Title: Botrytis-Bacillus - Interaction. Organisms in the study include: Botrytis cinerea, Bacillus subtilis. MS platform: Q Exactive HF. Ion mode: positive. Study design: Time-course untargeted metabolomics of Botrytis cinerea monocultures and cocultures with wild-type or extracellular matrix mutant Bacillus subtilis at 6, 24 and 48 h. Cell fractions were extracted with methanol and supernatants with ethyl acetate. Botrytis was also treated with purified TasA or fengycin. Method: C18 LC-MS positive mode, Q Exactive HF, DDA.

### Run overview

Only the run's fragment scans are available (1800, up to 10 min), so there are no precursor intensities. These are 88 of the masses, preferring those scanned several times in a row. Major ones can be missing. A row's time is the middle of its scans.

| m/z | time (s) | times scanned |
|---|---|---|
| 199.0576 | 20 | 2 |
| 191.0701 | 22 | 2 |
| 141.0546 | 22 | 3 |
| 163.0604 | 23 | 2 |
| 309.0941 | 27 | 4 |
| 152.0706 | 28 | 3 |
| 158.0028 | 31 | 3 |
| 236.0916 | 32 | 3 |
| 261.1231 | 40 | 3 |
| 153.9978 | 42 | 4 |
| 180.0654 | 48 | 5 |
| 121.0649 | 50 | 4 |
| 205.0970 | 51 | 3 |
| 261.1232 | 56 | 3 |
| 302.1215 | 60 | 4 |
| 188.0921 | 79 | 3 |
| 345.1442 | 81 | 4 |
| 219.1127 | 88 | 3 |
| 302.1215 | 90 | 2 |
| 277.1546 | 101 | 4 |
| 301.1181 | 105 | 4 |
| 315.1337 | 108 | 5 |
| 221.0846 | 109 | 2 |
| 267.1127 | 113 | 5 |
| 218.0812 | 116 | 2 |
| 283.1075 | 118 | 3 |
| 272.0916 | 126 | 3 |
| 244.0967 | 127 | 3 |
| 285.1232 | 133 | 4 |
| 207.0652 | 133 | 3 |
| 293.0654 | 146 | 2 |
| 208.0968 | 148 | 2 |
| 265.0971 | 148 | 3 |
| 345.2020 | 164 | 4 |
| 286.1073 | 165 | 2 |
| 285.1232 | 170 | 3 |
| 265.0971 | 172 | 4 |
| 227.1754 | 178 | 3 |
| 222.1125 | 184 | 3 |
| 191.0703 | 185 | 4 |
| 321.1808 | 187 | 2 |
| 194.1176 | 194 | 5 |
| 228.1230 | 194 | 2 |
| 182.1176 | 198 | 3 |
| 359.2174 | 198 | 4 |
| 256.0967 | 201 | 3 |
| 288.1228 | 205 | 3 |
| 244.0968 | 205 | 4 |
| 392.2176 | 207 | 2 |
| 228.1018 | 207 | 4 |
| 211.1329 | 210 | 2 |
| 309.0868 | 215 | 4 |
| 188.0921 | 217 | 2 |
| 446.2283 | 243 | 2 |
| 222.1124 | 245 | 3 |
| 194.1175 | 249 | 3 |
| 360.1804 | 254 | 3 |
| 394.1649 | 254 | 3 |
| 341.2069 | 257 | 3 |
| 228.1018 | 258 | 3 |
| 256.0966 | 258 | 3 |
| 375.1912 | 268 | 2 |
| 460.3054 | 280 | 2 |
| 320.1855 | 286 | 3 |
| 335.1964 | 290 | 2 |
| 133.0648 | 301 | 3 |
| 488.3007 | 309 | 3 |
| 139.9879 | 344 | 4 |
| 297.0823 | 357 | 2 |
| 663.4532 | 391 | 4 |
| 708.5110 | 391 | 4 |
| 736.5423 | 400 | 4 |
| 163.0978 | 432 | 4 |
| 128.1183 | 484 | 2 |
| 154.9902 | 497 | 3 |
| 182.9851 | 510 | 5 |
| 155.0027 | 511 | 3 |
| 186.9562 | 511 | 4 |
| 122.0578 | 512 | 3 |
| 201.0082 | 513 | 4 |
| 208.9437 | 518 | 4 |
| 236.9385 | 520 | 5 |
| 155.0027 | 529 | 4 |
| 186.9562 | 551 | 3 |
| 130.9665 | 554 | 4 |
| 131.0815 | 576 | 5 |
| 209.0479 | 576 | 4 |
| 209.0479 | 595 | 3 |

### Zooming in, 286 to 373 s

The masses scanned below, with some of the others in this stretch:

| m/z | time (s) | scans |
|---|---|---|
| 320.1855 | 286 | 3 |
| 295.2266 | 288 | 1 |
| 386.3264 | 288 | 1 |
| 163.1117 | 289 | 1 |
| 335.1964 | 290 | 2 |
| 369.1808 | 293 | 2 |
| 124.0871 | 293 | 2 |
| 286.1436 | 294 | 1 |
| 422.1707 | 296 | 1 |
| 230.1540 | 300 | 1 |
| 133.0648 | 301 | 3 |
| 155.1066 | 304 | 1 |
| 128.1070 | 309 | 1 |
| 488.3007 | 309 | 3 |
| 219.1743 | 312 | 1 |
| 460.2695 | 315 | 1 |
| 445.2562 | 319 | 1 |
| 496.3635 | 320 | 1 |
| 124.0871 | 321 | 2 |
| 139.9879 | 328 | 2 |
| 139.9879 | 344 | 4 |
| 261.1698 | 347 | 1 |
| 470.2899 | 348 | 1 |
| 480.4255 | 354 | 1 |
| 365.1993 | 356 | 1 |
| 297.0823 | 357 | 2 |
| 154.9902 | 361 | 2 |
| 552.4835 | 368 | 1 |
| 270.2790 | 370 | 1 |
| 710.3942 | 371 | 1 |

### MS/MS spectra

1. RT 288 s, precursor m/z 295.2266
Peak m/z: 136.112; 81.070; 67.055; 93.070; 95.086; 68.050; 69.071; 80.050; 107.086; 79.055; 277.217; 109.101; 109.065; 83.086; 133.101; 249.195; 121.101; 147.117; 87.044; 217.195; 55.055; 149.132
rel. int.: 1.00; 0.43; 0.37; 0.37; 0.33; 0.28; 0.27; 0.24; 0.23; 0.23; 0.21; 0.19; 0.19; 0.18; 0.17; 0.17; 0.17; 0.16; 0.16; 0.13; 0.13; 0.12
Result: The ion is C18H31O3+.
Annotated peaks: m/z 277.217 C18H29O2+; m/z 217.195 C16H25+; m/z 149.132 C11H17+; m/z 147.117 C11H15+; m/z 133.101 C10H13+; m/z 121.101 C9H13+; m/z 109.101 C8H13+; m/z 109.065 C7H9O+; m/z 107.086 C8H11+; m/z 95.086 C7H11+; m/z 93.070 C7H9+; m/z 87.044 C4H7O2+; m/z 83.086 C6H11+; m/z 81.070 C6H9+; m/z 79.055 C6H7+; m/z 69.071 C5H9+; m/z 67.055 C5H7+; m/z 55.055 C4H7+

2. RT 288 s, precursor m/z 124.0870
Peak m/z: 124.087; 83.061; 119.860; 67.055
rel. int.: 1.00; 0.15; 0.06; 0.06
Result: The ion is C6H10N3+.
Annotated peaks: m/z 124.087 C6H10N3+ precursor; m/z 83.061 C4H7N2+; m/z 67.055 C5H7+

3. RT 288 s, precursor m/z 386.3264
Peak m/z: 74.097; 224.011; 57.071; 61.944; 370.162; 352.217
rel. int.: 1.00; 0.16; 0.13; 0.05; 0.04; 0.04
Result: The ion is C22H44NO4+.
Annotated peaks: m/z 74.097 C4H12N+; m/z 57.071 C4H9+

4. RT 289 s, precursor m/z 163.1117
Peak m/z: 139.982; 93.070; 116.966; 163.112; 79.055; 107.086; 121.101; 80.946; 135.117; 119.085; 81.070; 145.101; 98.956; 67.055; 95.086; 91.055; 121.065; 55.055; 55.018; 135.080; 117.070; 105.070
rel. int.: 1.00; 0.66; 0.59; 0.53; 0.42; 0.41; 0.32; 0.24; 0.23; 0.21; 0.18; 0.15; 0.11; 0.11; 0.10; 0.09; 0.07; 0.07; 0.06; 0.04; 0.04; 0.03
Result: The ion is C11H15O+.
Annotated peaks: m/z 163.112 C11H15O+ precursor; m/z 145.101 C11H13+; m/z 135.117 C10H15+; m/z 135.080 C9H11O+; m/z 121.101 C9H13+; m/z 121.065 C8H9O+; m/z 119.085 C9H11+; m/z 117.070 C9H9+; m/z 107.086 C8H11+; m/z 95.086 C7H11+; m/z 93.070 C7H9+; m/z 91.055 C7H7+; m/z 81.070 C6H9+; m/z 79.055 C6H7+; m/z 67.055 C5H7+; m/z 55.055 C4H7+; m/z 55.018 C3H3O+

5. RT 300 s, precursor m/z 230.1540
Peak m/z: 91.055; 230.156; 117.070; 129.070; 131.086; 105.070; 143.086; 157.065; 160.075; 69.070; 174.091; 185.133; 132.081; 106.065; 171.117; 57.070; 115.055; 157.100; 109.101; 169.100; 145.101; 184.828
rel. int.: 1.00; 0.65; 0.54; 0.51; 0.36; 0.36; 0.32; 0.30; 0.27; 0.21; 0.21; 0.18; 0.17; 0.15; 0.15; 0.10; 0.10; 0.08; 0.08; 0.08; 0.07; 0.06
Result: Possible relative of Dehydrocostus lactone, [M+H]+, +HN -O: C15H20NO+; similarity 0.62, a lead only. Tentative formulas, best first: C15H20NO+ 0.89. Assuming C15H20NO+: fragments: 185.133 C14H17+, 174.091 C11H12NO+, 171.117 C13H15+, 160.075 C10H10NO+, 157.065 C11H9O+, 145.101 C11H13+, 143.086 C11H11+, 132.081 C9H10N+, 131.086 C10H11+, 129.070 C10H9+, 117.070 C9H9+, 115.055 C9H7+, 109.101 C8H13+, 106.065 C7H8N+, 105.070 C8H9+, 91.055 C7H7+, 69.070 C5H9+, 57.070 C4H9+. Mass differences fit CH3NO to 185.133, C4H8 to 174.091.

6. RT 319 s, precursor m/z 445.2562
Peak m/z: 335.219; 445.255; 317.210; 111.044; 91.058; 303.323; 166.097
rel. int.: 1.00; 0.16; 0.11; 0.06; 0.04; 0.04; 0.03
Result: Ion formula probably C24H38NaO6+.
Annotated peaks: m/z 445.255 C24H38NaO6+ precursor; m/z 335.219 C18H32NaO4+; m/z 317.210 C18H30NaO3+; m/z 111.044 C6H7O2+

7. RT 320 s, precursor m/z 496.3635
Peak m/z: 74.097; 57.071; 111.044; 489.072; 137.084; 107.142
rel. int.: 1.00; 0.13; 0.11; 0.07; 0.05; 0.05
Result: Fragments with one fitting formula: 111.044 C6H7O2+, 74.097 C4H12N+.

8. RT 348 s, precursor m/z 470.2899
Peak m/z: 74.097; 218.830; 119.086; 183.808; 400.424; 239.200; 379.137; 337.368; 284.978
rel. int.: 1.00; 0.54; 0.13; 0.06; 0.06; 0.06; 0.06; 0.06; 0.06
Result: Ion formula probably C28H40NO5+.
Annotated peaks: m/z 239.200 C15H27O2+; m/z 119.086 C9H11+; m/z 74.097 C4H12N+

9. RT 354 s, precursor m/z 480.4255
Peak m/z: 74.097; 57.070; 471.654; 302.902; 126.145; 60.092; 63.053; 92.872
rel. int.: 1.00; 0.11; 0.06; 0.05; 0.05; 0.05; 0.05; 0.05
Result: Ion formula probably C26H58NO6+. This scan alone may not settle the call.
Annotated peaks: m/z 57.070 C4H9+

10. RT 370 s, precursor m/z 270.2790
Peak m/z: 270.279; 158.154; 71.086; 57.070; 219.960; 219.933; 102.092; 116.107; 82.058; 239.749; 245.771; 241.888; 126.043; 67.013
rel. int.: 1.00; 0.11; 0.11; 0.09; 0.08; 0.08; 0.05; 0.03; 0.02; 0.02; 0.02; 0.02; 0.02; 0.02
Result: C17H36NO+; most likely C17H35NO as [M+H]+. No structure assigned.
Annotated peaks: m/z 270.279 C17H36NO+ precursor; m/z 158.154 C9H20NO+; m/z 116.107 C6H14NO+; m/z 102.092 C5H12NO+; m/z 71.086 C5H11+; m/z 57.070 C4H9+

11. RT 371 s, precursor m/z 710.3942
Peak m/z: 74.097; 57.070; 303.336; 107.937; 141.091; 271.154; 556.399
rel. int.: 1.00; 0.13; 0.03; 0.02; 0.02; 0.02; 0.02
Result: Tentative formulas, best first: C33H60NO15+ 0.13. Fragments with one fitting formula: 74.097 C4H12N+.

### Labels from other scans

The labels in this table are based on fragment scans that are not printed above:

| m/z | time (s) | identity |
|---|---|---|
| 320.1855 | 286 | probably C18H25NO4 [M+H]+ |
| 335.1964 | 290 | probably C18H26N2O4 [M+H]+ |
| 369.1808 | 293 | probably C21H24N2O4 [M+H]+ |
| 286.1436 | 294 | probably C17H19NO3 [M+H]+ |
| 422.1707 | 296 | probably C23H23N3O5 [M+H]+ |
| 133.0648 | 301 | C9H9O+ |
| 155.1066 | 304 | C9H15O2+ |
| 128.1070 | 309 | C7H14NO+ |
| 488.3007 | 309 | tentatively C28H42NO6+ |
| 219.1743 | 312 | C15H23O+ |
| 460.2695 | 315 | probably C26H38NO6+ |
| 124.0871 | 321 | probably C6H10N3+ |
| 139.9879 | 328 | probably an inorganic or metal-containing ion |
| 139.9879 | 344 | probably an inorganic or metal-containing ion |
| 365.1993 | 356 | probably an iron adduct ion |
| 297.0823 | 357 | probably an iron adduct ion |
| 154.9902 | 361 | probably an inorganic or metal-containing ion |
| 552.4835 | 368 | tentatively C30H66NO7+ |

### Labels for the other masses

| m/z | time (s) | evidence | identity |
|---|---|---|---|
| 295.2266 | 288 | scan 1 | C18H31O3+ |
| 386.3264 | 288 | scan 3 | C22H44NO4+ |
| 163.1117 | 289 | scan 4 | C11H15O+ |
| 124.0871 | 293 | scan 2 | C6H10N3+ |
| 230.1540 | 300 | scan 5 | not assigned |
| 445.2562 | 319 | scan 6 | tentatively C24H38NaO6+ |
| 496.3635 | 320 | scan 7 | not assigned |
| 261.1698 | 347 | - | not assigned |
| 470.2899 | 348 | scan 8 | tentatively C28H40NO5+ |
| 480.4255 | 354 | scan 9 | tentatively C26H58NO6+ |
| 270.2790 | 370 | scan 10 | probably C17H35NO [M+H]+ |
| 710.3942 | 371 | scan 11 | not assigned |